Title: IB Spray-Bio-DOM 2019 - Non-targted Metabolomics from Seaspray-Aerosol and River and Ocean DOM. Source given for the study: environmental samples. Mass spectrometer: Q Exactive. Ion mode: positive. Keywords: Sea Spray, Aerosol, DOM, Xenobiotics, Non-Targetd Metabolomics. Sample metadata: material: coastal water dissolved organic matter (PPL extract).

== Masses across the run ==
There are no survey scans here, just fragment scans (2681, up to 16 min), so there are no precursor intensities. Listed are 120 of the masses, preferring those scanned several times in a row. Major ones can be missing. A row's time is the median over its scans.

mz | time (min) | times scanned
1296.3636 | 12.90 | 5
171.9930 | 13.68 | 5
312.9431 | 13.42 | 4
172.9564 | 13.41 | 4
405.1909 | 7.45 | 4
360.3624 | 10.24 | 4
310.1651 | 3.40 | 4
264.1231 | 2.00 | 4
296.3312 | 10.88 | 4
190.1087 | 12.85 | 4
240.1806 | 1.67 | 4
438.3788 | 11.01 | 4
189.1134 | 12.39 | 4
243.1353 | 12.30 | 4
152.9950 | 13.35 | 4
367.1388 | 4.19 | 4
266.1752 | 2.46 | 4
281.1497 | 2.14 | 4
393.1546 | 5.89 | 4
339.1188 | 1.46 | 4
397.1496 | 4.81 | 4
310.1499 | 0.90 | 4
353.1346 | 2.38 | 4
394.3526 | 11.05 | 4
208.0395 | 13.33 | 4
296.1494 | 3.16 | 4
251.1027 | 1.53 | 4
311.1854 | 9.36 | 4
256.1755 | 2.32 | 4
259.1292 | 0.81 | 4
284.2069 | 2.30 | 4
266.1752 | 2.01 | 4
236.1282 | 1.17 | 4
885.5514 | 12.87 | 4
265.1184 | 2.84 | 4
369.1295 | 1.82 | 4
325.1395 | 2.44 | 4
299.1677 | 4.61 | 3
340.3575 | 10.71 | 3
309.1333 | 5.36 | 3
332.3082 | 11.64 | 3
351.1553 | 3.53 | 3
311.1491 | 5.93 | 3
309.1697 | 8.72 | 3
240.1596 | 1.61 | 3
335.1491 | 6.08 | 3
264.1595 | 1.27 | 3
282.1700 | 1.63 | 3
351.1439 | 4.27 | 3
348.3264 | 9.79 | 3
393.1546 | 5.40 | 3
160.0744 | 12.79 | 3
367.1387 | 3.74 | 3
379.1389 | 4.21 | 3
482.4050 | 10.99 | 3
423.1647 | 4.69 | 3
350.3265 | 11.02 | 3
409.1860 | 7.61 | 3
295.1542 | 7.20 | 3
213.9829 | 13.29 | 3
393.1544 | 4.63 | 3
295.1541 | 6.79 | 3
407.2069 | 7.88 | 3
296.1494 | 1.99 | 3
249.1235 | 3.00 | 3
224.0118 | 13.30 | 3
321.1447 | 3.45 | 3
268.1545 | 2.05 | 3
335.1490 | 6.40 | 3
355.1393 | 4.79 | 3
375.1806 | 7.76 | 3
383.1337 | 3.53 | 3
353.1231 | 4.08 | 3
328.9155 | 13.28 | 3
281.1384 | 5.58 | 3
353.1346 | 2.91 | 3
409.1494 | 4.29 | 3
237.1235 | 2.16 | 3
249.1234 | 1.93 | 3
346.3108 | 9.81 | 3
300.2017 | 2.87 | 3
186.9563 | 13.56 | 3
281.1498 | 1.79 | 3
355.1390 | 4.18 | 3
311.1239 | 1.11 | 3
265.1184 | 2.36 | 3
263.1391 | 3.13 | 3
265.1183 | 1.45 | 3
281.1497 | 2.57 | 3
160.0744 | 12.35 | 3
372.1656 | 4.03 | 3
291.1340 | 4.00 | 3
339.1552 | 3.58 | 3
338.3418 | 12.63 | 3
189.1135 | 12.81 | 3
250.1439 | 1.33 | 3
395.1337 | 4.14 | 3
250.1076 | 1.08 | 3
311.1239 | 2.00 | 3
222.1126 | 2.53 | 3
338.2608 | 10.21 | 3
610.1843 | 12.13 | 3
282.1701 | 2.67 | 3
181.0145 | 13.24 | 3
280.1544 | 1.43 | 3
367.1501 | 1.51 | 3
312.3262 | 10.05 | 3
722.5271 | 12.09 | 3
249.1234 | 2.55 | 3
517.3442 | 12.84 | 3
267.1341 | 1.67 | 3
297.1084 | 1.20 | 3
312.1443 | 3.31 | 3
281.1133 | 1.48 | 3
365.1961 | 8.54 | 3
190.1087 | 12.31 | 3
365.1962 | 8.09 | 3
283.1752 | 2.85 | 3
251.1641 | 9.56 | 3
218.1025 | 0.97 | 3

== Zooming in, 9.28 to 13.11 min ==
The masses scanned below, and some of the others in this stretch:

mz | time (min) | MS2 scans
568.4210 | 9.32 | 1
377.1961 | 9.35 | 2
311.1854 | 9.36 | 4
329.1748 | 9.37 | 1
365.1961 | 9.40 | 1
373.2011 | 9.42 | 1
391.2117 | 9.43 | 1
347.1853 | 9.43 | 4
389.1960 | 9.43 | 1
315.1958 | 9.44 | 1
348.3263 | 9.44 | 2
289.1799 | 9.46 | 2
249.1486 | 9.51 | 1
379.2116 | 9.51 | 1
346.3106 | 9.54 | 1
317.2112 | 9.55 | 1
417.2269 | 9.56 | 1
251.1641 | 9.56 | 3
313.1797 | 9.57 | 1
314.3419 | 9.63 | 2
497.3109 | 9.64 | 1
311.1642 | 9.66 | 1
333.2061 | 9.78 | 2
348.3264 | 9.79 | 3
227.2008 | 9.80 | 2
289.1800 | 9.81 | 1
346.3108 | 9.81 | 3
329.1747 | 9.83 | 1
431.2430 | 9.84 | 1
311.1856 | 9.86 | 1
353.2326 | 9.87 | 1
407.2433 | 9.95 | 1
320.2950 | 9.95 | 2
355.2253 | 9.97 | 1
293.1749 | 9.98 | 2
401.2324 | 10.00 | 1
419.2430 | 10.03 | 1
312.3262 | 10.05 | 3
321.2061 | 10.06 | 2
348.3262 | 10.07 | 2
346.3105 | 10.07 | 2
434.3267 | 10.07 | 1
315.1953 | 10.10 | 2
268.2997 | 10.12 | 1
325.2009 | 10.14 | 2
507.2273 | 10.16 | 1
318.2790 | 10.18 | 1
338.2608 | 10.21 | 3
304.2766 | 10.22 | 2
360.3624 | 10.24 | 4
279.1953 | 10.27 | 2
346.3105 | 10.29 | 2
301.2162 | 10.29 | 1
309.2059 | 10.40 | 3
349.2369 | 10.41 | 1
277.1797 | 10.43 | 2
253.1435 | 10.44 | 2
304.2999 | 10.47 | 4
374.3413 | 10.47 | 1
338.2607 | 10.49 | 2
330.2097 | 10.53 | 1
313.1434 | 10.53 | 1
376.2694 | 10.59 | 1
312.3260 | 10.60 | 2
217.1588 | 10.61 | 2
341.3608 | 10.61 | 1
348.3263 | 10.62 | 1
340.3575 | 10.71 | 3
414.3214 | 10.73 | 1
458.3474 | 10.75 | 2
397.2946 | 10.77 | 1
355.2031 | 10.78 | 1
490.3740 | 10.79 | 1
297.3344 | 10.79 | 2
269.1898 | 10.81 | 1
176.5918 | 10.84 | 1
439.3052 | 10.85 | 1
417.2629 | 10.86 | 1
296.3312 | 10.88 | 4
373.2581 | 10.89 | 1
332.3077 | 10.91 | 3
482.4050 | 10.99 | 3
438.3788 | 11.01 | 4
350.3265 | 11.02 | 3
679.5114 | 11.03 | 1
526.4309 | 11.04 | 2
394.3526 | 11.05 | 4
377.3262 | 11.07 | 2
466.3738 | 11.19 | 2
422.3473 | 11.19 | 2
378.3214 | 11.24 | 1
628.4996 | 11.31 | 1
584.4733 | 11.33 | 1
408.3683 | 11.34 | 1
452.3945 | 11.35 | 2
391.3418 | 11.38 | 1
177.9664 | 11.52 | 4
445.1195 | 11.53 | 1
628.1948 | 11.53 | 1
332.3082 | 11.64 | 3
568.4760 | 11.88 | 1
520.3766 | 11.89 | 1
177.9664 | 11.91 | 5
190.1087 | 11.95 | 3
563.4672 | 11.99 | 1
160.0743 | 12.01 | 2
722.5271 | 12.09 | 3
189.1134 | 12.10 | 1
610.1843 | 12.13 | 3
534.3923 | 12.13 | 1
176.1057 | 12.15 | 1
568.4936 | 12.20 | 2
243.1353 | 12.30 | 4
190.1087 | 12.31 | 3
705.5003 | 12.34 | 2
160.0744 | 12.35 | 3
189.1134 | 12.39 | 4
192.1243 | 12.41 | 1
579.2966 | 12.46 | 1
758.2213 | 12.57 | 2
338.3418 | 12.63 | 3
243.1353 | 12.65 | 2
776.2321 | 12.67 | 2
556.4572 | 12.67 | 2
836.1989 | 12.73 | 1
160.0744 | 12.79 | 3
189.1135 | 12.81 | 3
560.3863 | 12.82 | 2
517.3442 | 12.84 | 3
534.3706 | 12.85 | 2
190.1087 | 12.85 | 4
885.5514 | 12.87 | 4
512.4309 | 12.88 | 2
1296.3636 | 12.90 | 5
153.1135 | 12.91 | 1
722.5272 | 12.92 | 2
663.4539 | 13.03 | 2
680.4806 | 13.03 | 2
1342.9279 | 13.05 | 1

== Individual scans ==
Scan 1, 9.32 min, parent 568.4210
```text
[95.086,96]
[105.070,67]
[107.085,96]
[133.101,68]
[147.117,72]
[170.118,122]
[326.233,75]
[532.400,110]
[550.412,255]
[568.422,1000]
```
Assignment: Composition C32H58NO7+; not identified further.
Peak assignments:
95.086 C7H11+
105.070 C8H9+
107.085 C8H11+
133.101 C10H13+
147.117 C11H15+
170.118 C9H16NO2+
326.233 C18H32NO4+
532.400 C32H54NO5+
550.412 C32H56NO6+
568.422 precursor

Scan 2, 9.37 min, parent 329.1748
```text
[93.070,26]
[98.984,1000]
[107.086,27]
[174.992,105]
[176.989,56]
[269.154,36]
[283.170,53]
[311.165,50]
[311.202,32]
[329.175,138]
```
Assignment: Composition C20H25O4+; not identified further. Another ion of the same compound would help confirm this. Some main peaks are unassigned, so the spectrum may be mixed.

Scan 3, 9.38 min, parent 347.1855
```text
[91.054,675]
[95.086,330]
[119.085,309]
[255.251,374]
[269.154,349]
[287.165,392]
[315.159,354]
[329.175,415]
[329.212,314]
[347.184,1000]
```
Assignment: Composition C20H27O5+; not identified further.
Peak assignments:
91.054 C7H7+
95.086 C7H11+
119.085 C9H11+
269.154 C18H21O2+
287.165 C18H23O3+
315.159 C19H23O4+
329.175 C20H25O4+
347.184 precursor

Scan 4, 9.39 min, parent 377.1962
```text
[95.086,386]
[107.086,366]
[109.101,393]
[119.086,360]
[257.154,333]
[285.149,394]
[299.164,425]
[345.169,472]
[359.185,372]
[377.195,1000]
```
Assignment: Composition C21H29O6+; not identified further. Likely class: Prenol lipids.
Peak assignments:
95.086 C7H11+
107.086 C8H11+
109.101 C8H13+
119.086 C9H11+
257.154 C17H21O2+
285.149 C18H21O3+
299.164 C19H23O3+
345.169 C20H25O5+
359.185 C21H27O5+
377.195 precursor

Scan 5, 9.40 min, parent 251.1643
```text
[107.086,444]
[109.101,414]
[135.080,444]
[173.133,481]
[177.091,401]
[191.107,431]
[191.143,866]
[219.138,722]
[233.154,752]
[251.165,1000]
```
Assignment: Ion C15H23O3+, likely [M+H]+ of C15H22O3; structure open.
Peak assignments:
107.086 C8H11+
109.101 C8H13+
135.080 C9H11O+
173.133 C13H17+
177.091 C11H13O2+
191.107 C12H15O2+
191.143 C13H19O+
219.138 C14H19O2+
233.154 C15H21O2+
251.165 precursor

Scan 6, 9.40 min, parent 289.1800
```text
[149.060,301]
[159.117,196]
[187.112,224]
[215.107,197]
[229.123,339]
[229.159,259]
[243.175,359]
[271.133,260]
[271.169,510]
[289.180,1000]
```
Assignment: Composition C18H25O3+; not identified further.
Peak assignments:
149.060 C9H9O2+
159.117 C12H15+
187.112 C13H15O+
215.107 C14H15O2+
229.123 C15H17O2+
229.159 C16H21O+
243.175 C17H23O+
271.169 C18H23O2+
289.180 precursor

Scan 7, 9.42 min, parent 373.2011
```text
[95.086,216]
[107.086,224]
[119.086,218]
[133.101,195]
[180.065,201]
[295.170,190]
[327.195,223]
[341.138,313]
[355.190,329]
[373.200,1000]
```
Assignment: Composition C22H29O5+; not identified further.
Peak assignments:
95.086 C7H11+
107.086 C8H11+
119.086 C9H11+
133.101 C10H13+
295.170 C20H23O2+
327.195 C21H27O3+
355.190 C22H27O4+
373.200 precursor

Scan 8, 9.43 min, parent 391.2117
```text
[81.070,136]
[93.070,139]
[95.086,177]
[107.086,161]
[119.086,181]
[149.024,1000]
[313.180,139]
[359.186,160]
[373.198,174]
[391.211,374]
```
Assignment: Composition C22H31O6+; not identified further.
Peak assignments:
81.070 C6H9+
93.070 C7H9+
95.086 C7H11+
107.086 C8H11+
119.086 C9H11+
149.024 C8H5O3+
313.180 C20H25O3+
359.186 C21H27O5+
391.211 precursor

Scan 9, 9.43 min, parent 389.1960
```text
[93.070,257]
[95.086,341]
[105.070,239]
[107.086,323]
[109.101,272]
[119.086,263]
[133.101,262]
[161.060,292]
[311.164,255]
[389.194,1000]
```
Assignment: Composition C22H29O6+; not identified further.
Peak assignments:
93.070 C7H9+
95.086 C7H11+
105.070 C8H9+
107.086 C8H11+
109.101 C8H13+
119.086 C9H11+
133.101 C10H13+
161.060 C10H9O2+
311.164 C20H23O3+
389.194 precursor

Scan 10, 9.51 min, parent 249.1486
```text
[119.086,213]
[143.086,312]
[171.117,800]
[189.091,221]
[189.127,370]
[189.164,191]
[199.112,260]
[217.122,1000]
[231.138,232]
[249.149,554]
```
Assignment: Level 3: related to the [M+H]+ ion of a known compound, CC1C(=O)OC2C1CCC1(C)C(=O)C(=O)C(O)C(C)C21, with -O2 (-31.9898 Da). Likely C15H20O3, observed as [M+H]+. Treat the relationship as a lead only.
Peak assignments:
119.086 C9H11+
143.086 C11H11+
171.117 C13H15+
189.091 C12H13O2+
189.127 C13H17O+
199.112 C14H15O+
217.122 C14H17O2+
231.138 C15H19O2+
249.149 precursor

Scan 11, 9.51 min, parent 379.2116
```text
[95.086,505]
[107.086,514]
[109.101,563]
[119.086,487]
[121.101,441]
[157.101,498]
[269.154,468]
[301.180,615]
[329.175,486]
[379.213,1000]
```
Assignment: Ion C21H31O6+, likely [M+H]+ of C21H30O6; structure open.
Peak assignments:
95.086 C7H11+
107.086 C8H11+
109.101 C8H13+
119.086 C9H11+
121.101 C9H13+
157.101 C12H13+
269.154 C18H21O2+
301.180 C19H25O3+
329.175 C20H25O4+
379.213 precursor

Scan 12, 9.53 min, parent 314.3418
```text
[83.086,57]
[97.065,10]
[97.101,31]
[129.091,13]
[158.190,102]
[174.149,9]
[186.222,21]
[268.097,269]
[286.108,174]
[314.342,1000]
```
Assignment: Composition C20H44NO+; not identified further. This scan alone may not settle the call.

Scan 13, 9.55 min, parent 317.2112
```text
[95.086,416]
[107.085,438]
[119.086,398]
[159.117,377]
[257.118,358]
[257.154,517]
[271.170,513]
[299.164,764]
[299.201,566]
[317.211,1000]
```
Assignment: Composition C20H29O3+; not identified further.
Peak assignments:
95.086 C7H11+
107.085 C8H11+
119.086 C9H11+
159.117 C12H15+
257.154 C17H21O2+
271.170 C18H23O2+
299.201 C20H27O2+
317.211 precursor

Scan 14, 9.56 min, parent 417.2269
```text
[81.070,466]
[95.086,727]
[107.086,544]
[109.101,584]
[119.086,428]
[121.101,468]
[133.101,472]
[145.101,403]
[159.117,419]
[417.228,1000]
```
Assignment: Composition C24H33O6+; not identified further.
Peak assignments:
81.070 C6H9+
95.086 C7H11+
107.086 C8H11+
109.101 C8H13+
119.086 C9H11+
121.101 C9H13+
133.101 C10H13+
159.117 C12H15+
417.228 precursor

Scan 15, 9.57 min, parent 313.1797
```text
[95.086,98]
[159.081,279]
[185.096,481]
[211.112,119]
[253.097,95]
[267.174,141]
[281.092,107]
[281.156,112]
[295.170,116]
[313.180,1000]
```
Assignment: Best ion formula, uncertain: C20H25O3+. This spectrum alone may not be enough to confirm it.
Peak assignments:
95.086 C7H11+
159.081 C11H11O+
185.096 C13H13O+
211.112 C15H15O+
267.174 C19H23O+
295.170 C20H23O2+
313.180 precursor

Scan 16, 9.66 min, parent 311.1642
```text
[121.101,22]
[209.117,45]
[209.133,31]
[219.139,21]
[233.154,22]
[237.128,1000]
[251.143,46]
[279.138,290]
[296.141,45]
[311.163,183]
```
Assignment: Composition C20H23O3+; not identified further.
Peak assignments:
209.117 C12H17O3+
237.128 C17H17O+
251.143 C18H19O+
279.138 C19H19O2+
311.163 precursor

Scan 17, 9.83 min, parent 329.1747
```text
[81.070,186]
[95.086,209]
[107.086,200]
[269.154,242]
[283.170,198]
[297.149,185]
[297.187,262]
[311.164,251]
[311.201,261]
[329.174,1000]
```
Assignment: Composition C20H25O4+; not identified further.
Peak assignments:
81.070 C6H9+
95.086 C7H11+
107.086 C8H11+
269.154 C18H21O2+
283.170 C19H23O2+
297.149 C19H21O3+
311.164 C20H23O3+
329.174 precursor

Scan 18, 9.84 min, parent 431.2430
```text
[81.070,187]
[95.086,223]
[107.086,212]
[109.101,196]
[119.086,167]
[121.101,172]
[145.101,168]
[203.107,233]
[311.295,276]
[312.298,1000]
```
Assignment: Composition C25H35O6+; not identified further.
Peak assignments:
81.070 C6H9+
95.086 C7H11+
107.086 C8H11+
109.101 C8H13+
119.086 C9H11+
121.101 C9H13+
203.107 C13H15O2+

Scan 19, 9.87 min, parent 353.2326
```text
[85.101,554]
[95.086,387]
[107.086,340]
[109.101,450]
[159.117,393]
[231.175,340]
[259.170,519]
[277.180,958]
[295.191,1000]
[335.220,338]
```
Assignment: Composition C20H33O5+; not identified further.
Peak assignments:
85.101 C6H13+
95.086 C7H11+
107.086 C8H11+
109.101 C8H13+
159.117 C12H15+
231.175 C16H23O+
259.170 C17H23O2+
277.180 C17H25O3+
295.191 C17H27O4+

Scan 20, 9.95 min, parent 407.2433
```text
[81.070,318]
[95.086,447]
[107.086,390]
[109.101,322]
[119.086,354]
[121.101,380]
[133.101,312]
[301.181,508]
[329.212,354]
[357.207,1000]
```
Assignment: Ion C23H35O6+, likely [M+H]+ of C23H34O6; structure open.
Peak assignments:
81.070 C6H9+
95.086 C7H11+
107.086 C8H11+
109.101 C8H13+
119.086 C9H11+
121.101 C9H13+
133.101 C10H13+
301.181 C19H25O3+
329.212 C21H29O3+
357.207 C22H29O4+

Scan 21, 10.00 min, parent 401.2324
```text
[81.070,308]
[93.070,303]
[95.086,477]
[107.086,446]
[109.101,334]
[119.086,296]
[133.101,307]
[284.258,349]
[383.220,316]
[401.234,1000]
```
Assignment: Composition C24H33O5+; not identified further.
Peak assignments:
81.070 C6H9+
93.070 C7H9+
95.086 C7H11+
107.086 C8H11+
109.101 C8H13+
119.086 C9H11+
133.101 C10H13+
401.234 precursor

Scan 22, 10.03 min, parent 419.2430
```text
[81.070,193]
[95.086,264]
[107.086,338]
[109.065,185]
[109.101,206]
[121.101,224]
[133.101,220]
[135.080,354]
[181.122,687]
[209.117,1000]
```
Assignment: Composition C24H35O6+; not identified further.
Peak assignments:
81.070 C6H9+
95.086 C7H11+
107.086 C8H11+
109.065 C7H9O+
109.101 C8H13+
121.101 C9H13+
133.101 C10H13+
135.080 C9H11O+
181.122 C11H17O2+
209.117 C12H17O3+

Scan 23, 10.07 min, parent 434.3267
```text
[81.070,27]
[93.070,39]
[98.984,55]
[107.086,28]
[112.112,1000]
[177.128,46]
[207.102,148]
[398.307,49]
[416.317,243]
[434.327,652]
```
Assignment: Composition C26H44NO4+; not identified further. Likely class: Steroids and steroid derivatives.
Peak assignments:
112.112 C7H14N+
177.128 C12H17O+
207.102 C12H15O3+
416.317 C26H42NO3+
434.327 precursor

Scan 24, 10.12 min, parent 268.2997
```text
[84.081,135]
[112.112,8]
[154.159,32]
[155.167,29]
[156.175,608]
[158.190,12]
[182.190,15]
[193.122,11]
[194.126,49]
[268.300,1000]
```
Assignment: Composition C18H38N+; not identified further.
Peak assignments:
84.081 C5H10N+
154.159 C10H20N+
156.175 C10H22N+
268.300 precursor

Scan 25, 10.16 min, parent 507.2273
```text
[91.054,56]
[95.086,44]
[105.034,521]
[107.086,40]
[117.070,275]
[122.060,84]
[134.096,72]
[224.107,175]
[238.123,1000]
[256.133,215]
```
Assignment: Composition C32H31N2O4+; not identified further. Likely class: Carboxylic acids and derivatives.
Peak assignments:
91.054 C7H7+
95.086 C7H11+
105.034 C7H5O+
107.086 C8H11+
117.070 C9H9+
122.060 C7H8NO+
134.096 C9H12N+
224.107 C15H14NO+
238.123 C16H16NO+
256.133 C16H18NO2+

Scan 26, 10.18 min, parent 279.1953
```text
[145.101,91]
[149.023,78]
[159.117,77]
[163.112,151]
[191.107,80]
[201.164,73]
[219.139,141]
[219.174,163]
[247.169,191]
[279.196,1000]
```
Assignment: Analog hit: Methyl jasmonate | CCC=CCC1C(=O)CCC1CC(=O)OC | [M+H]+ | delta +54.0470 | +C4H6. Ion C17H27O3+, neutral C17H26O3. Treat the relationship as a lead only.
Peak assignments:
159.117 C12H15+
163.112 C11H15O+
191.107 C12H15O2+
201.164 C15H21+
219.139 C14H19O2+
219.174 C15H23O+
247.169 C16H23O2+
279.196 precursor

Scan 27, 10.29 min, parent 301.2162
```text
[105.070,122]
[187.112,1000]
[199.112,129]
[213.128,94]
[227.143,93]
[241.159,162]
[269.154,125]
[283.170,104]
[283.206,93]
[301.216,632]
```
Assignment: Composition C20H29O2+; not identified further.
Peak assignments:
105.070 C8H9+
187.112 C13H15O+
199.112 C14H15O+
213.128 C15H17O+
227.143 C16H19O+
241.159 C17H21O+
283.206 C20H27O+
301.216 precursor

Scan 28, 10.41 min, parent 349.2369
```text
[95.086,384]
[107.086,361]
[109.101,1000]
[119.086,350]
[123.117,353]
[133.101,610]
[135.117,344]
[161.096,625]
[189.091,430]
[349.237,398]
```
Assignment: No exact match. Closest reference: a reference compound, CC(=O)OCC(=CC(=O)O)CCC1=C(C)CC(=O)C2C(C)(C)CCCC12C ([M+H]+ 377.2323), shifted by -27.9949 (-CO). Formula C21H32O4, [M+H]+. The link is tentative.
Peak assignments:
95.086 C7H11+
107.086 C8H11+
109.101 C8H13+
119.086 C9H11+
123.117 C9H15+
133.101 C10H13+
135.117 C10H15+
161.096 C11H13O+
189.091 C12H13O2+
349.237 precursor

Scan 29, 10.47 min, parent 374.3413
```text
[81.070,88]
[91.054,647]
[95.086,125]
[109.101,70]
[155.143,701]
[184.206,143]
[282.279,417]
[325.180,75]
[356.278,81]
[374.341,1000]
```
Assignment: Composition C25H44NO+; not identified further.
Peak assignments:
81.070 C6H9+
91.054 C7H7+
95.086 C7H11+
109.101 C8H13+
155.143 C10H19O+
184.206 C12H26N+
282.279 C18H36NO+
374.341 precursor
Structure candidates, most likely first:
0.22 benzyl-hexadecanoyl-dimethylazanium, CCCCCCCCCCCCCCCC(=O)[N+](C)(C)Cc1ccccc1 as [M]+
0.07 n-benzyloctadecanamide, CCCCCCCCCCCCCCCCCC(=O)NCc1ccccc1 as [M+H]+
0.71 other

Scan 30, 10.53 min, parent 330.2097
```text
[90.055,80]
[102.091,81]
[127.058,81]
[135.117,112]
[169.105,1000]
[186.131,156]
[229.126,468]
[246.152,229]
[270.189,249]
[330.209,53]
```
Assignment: Ion C17H32NO3S+, likely [M+H]+ of C17H31NO3S; structure open. Likely class: Carboxylic acids and derivatives.
Peak assignments:
90.055 C3H8NO2+
102.091 C5H12NO+
127.058 C7H11S+
135.117 C10H15+
169.105 C10H17S+
186.131 C10H20NS+
229.126 C12H21O2S+
246.152 C12H24NO2S+
270.189 C15H28NOS+
330.209 precursor

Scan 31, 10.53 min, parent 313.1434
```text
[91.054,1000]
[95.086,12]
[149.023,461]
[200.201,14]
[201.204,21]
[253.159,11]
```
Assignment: [M+H]+ of C19H20O4: Benzyl butyl phthalate, CCCCOC(=O)c1ccccc1C(=O)OCc1ccccc1, or an isomer much like it. Likely class: Benzene and substituted derivatives.
Peak assignments:
91.054 C7H7+
149.023 C8H5O3+

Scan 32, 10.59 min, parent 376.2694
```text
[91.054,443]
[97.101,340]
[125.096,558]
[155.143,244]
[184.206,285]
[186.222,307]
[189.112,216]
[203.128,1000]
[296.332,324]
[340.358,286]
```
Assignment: Best ion formula, uncertain: C19H38NO6+.
Peak assignments:
91.054 C7H7+
97.101 C7H13+
125.096 C8H13O+
155.143 C10H19O+
184.206 C12H26N+
186.222 C12H28N+
189.112 C9H17O4+
203.128 C10H19O4+

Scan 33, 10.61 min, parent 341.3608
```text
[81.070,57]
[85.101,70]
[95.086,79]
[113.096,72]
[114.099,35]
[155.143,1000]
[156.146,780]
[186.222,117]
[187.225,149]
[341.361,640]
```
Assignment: Composition C22H46NO+; not identified further. What was isolated is the M+1 isotope of that ion.

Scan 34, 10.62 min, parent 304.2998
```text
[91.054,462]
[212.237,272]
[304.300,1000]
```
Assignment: [M]+ of C21H38N: Benzododecinium, CCCCCCCCCCCC[N+](C)(C)Cc1ccccc1, or an isomer much like it. Likely class: Benzene and substituted derivatives.
Peak assignments:
91.054 C7H7+
212.237 C14H30N+
304.300 precursor

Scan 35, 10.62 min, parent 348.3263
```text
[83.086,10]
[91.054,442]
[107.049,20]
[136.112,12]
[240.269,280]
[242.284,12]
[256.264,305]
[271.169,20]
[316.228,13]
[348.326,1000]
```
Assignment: Ion C23H42NO+, likely [M]+ of C23H42NO; structure open. Likely class: Benzene and substituted derivatives.
Peak assignments:
91.054 C7H7+
107.049 C7H7O+
240.269 C16H34N+
256.264 C16H34NO+
348.326 precursor
Structure candidates for C23H42NO [M]+, most likely first:
0.16 CCCCCCCCCCCCC(O)C[N+](C)(C)Cc1ccccc1 (in silico)
0.84 other

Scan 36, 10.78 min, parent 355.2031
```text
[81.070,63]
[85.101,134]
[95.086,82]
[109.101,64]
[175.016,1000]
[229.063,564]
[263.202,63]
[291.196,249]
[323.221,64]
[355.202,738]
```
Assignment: Ion C19H32O4P+, likely [M+H]+ of C19H31O4P; structure open. Likely class: Organic phosphoric acids and derivatives.
Peak assignments:
81.070 C6H9+
85.101 C6H13+
95.086 C7H11+
109.101 C8H13+
175.016 C6H8O4P+
229.063 C10H14O4P+
355.202 precursor

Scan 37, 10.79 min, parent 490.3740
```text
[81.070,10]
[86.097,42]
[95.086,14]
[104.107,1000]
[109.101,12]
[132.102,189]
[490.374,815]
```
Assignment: Composition C26H52NO7+; not identified further.
Peak assignments:
86.097 C5H12N+
104.107 C5H14NO+
132.102 C6H14NO2+
490.374 precursor

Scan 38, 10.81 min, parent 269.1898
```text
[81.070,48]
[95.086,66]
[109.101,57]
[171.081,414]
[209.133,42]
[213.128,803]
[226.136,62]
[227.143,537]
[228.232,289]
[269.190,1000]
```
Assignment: Composition C19H25O+; not identified further.
Peak assignments:
81.070 C6H9+
95.086 C7H11+
109.101 C8H13+
171.081 C12H11O+
209.133 C16H17+
213.128 C15H17O+
227.143 C16H19O+
269.190 precursor
Structure candidates for C19H24O [M+H]+, most likely first:
0.10 CC1CCCC2(C)C1=CC(=O)c1cc(C(C)C)ccc12
0.90 other

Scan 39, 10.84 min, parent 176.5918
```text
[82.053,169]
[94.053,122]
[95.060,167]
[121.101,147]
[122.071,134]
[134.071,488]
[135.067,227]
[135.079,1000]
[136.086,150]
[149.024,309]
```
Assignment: Unassigned.

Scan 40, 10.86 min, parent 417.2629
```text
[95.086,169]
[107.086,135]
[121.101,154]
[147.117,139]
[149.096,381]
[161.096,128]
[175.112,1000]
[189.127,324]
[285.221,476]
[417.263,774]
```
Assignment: Composition C25H37O5+; not identified further. Likely class: Prenol lipids.
Peak assignments:
95.086 C7H11+
107.086 C8H11+
121.101 C9H13+
147.117 C11H15+
149.096 C10H13O+
161.096 C11H13O+
175.112 C12H15O+
189.127 C13H17O+
285.221 C20H29O+
417.263 precursor

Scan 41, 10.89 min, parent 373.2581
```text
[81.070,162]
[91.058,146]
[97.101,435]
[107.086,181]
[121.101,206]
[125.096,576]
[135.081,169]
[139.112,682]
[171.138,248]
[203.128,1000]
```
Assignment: Ion C20H37O6+, likely [M+H]+ of C20H36O6; structure open. Likely class: Fatty Acyls.
Peak assignments:
81.070 C6H9+
97.101 C7H13+
107.086 C8H11+
121.101 C9H13+
125.096 C8H13O+
135.081 C9H11O+
139.112 C9H15O+
171.138 C10H19O2+
203.128 C10H19O4+

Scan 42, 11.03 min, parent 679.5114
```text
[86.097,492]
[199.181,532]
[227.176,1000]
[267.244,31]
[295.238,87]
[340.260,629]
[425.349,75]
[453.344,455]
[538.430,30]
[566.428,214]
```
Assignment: Composition C36H67N6O6+; not identified further. Likely class: Carboxylic acids and derivatives.
Peak assignments:
86.097 C5H12N+
199.181 C11H23N2O+
227.176 C12H23N2O2+
295.238 C17H31N2O2+
340.260 C18H34N3O3+
425.349 C23H45N4O3+
453.344 C24H45N4O4+
566.428 C30H56N5O5+

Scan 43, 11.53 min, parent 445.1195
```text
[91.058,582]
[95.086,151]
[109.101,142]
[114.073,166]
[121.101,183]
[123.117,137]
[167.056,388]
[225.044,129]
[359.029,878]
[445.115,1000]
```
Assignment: By mass alone: 123.117 C9H15+, 121.101 C9H13+, 109.101 C8H13+, 95.086 C7H11+.

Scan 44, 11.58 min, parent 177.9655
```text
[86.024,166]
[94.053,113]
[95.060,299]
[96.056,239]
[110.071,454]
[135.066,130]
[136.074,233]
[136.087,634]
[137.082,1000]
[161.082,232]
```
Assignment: No confident match or formula.

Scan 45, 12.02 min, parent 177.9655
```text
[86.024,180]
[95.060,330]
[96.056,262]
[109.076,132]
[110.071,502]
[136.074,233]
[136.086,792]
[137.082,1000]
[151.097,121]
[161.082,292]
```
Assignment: No annotation.

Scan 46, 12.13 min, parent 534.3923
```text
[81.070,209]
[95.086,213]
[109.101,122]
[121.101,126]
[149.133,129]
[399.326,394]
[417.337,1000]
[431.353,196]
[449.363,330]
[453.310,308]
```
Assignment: Best ion formula, uncertain: C29H57ClNO5+.
Peak assignments:
81.070 C6H9+
95.086 C7H11+
109.101 C8H13+
121.101 C9H13+
149.133 C11H17+

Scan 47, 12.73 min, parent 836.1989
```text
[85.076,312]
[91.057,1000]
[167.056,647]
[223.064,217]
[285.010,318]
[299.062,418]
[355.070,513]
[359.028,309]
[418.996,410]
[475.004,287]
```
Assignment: Likely siloxane background ion.

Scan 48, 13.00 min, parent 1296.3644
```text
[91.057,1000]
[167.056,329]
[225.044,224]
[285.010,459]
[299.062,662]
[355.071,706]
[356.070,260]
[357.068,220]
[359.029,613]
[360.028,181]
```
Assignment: Likely siloxane background ion.

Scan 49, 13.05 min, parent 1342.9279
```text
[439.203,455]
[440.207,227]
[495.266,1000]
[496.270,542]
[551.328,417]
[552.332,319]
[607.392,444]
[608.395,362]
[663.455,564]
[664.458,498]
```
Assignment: Composition C84H130NO8P2+; not identified further. Another ion of the same compound would help confirm this. Some main peaks are unassigned, so the spectrum may be mixed.

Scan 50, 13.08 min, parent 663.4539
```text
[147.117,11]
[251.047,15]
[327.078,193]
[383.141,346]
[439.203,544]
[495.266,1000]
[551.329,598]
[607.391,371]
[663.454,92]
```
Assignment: Tris(2,4-di-tert-butylphenyl)phosphate, C42H63O4P, [M+H]+, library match (level 2). SMILES CC(C)(C)c1ccc(OP(=O)(Oc2ccc(C(C)(C)C)cc2C(C)(C)C)Oc2ccc(C(C)(C)C)cc2C(C)(C)C)c(C(C)(C)C)c1 Isomers are not excluded. Belongs to Organic acids and derivatives > Organic phosphoric acids and derivatives.
Peak assignments:
383.141 C22H24O4P+
439.203 C26H32O4P+
495.266 C30H40O4P+
551.329 C34H48O4P+
607.391 C38H56O4P+
663.454 precursor

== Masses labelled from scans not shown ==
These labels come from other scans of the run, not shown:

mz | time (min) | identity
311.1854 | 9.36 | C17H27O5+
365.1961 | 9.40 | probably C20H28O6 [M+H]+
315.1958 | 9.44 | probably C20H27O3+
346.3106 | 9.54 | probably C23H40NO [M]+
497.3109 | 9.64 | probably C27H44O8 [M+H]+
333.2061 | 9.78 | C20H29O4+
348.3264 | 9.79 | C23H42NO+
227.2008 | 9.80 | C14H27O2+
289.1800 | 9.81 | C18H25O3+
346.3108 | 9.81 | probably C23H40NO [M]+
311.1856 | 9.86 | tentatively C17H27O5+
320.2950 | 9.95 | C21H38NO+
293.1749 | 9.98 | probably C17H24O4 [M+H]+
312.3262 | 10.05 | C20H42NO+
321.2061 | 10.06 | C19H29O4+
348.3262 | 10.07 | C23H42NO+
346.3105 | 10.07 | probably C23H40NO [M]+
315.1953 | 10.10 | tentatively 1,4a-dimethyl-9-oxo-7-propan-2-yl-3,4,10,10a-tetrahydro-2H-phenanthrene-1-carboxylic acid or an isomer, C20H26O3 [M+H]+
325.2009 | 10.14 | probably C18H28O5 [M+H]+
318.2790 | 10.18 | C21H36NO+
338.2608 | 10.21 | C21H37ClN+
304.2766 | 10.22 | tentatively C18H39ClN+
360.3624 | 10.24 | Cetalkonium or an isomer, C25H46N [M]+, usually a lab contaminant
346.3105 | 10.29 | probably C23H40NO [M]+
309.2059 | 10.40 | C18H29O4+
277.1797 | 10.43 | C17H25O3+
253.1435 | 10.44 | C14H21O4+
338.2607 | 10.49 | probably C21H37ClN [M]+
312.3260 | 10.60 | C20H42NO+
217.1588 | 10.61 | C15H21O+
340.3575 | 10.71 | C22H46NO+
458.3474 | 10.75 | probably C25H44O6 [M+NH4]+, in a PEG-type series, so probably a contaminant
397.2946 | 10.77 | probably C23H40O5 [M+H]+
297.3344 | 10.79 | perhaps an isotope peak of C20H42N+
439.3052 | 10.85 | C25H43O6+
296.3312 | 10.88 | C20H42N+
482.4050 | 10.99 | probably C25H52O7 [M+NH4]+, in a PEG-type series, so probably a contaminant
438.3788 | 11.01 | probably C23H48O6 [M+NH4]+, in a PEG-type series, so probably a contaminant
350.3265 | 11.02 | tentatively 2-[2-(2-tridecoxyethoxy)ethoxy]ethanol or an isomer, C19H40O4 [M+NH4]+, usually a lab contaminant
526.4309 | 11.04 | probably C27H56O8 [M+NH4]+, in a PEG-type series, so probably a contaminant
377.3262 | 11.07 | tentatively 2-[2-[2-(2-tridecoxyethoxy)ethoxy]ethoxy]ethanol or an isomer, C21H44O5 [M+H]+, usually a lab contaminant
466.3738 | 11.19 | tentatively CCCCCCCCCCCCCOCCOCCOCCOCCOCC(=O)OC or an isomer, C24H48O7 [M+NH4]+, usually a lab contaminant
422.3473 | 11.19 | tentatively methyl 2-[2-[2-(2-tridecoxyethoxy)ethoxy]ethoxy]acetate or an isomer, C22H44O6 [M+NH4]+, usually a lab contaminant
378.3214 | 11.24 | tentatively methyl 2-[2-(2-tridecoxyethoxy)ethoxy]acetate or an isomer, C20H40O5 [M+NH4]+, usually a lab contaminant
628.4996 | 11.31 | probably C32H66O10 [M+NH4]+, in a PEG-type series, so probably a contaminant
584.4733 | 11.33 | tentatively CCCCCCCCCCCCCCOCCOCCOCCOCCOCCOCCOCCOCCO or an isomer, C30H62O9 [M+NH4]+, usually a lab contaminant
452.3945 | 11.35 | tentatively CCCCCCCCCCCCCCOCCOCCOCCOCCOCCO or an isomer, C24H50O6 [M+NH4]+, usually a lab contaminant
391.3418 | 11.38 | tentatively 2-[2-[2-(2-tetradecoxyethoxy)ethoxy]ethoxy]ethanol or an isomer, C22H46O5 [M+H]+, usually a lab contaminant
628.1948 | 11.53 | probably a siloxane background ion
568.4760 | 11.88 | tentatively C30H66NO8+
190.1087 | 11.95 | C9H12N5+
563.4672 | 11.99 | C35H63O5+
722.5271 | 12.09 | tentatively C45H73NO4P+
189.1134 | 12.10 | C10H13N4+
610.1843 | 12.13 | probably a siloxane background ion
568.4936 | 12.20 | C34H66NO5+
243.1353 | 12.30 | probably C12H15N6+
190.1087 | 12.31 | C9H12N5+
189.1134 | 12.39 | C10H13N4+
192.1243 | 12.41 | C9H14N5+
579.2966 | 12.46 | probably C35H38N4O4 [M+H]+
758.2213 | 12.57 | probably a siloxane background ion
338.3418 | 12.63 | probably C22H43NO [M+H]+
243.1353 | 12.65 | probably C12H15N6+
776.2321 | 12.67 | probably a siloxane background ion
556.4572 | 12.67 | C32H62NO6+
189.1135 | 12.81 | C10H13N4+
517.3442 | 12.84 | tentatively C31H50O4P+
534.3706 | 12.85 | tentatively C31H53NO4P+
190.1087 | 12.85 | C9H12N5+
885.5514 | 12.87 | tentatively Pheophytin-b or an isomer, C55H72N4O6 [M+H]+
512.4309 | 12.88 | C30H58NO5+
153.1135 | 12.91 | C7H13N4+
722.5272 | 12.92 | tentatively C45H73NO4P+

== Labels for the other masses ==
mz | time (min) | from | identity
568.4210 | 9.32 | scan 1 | C32H58NO7+
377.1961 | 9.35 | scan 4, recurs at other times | C21H29O6+ (perhaps background, or a peak's tail)
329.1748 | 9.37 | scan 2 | probably C20H25O4+ (the spectrum may be mixed)
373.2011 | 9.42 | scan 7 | C22H29O5+
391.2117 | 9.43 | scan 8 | C22H31O6+
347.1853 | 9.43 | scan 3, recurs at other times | C20H27O5+ (perhaps background, or a peak's tail)
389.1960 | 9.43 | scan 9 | C22H29O6+
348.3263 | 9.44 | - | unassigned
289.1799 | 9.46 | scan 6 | C18H25O3+
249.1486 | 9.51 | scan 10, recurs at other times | probably C15H20O3 [M+H]+ (perhaps background, or a peak's tail)
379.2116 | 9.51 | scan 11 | probably C21H30O6 [M+H]+
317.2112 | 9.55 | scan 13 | C20H29O3+
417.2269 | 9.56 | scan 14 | C24H33O6+
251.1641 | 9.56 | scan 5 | probably C15H22O3 [M+H]+
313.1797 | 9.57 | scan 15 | tentatively C20H25O3+
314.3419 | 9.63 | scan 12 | probably C20H44NO+
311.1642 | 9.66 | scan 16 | C20H23O3+
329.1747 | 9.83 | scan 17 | C20H25O4+
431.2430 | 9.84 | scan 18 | C25H35O6+
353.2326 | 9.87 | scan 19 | C20H33O5+
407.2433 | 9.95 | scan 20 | probably C23H34O6 [M+H]+
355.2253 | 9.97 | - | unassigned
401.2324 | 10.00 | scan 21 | C24H33O5+
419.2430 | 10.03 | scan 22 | C24H35O6+
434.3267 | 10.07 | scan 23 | C26H44NO4+
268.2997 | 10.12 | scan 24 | C18H38N+
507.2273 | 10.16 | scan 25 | C32H31N2O4+
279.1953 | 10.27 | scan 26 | probably C17H26O3 [M+H]+
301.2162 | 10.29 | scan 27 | C20H29O2+
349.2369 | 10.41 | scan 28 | probably C21H32O4 [M+H]+
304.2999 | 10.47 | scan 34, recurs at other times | Benzododecinium or an isomer, C21H38N [M]+, usually a lab contaminant (perhaps background, or a peak's tail)
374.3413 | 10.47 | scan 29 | C25H44NO+
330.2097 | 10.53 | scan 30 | probably C17H31NO3S [M+H]+
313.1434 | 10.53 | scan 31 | Benzyl butyl phthalate or an isomer, C19H20O4 [M+H]+, usually a lab contaminant
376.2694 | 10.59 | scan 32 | tentatively C19H38NO6+
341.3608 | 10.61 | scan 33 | perhaps an isotope peak of C22H46NO+
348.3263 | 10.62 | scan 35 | probably C23H42NO [M]+
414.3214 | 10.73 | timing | probably [M+NH4]+ of the molecule that gives 397.2946 (C23H40O5)
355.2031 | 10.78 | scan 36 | probably C19H31O4P [M+H]+
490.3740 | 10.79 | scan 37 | C26H52NO7+
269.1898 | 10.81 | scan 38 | C19H25O+
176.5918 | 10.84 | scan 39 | unassigned
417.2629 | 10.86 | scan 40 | C25H37O5+
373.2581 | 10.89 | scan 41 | probably C20H36O6 [M+H]+
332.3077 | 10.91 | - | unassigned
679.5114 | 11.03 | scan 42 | C36H67N6O6+
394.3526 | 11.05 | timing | probably [M+NH4]+ of the molecule that gives 377.3262 (C21H44O5), usually a lab contaminant
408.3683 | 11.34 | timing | probably [M+NH4]+ of the molecule that gives 391.3418 (C22H46O5), usually a lab contaminant
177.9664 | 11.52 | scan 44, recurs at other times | unassigned (perhaps background, or a peak's tail)
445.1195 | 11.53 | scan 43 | unassigned
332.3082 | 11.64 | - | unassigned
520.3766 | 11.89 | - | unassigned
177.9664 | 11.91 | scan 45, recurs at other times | unassigned (perhaps background, or a peak's tail)
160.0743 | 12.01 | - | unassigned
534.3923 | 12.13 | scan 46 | tentatively C29H57ClNO5+
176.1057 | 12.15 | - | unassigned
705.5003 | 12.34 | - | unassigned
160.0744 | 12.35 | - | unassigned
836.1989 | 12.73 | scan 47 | probably a siloxane background ion
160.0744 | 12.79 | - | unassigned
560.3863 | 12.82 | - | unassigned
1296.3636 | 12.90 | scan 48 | probably a siloxane background ion
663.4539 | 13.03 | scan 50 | putatively Tris(2,4-di-tert-butylphenyl)phosphate, C42H63O4P [M+H]+, usually a lab contaminant
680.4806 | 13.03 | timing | probably [M+NH4]+ of the molecule that gives 663.4539 (putatively Tris(2,4-di-tert-butylphenyl)phosphate), usually a lab contaminant
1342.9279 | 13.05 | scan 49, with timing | probably [2M+NH4]+ of the molecule that gives 663.4539 (putatively Tris(2,4-di-tert-butylphenyl)phosphate), usually a lab contaminant

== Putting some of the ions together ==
- At 10.77 min, 2 masses probably come from one molecule, C23H40O5: 397.2946 [M+H]+ and 414.3214 [M+NH4]+.
- At 11.07 min, 2 masses probably come from one molecule, tentatively 2-[2-[2-(2-tridecoxyethoxy)ethoxy]ethoxy]ethanol or an isomer (C21H44O5), usually a lab contaminant: 377.3262 [M+H]+ and 394.3526 [M+NH4]+.
- At 11.38 min, 2 masses probably come from one molecule, tentatively 2-[2-[2-(2-tetradecoxyethoxy)ethoxy]ethoxy]ethanol or an isomer (C22H46O5), usually a lab contaminant: 391.3418 [M+H]+ and 408.3683 [M+NH4]+.
- At 13.03 min, 3 masses probably come from one molecule, putatively Tris(2,4-di-tert-butylphenyl)phosphate (C42H63O4P), usually a lab contaminant: 663.4539 [M+H]+, 680.4806 [M+NH4]+ and 1342.9279 [2M+NH4]+.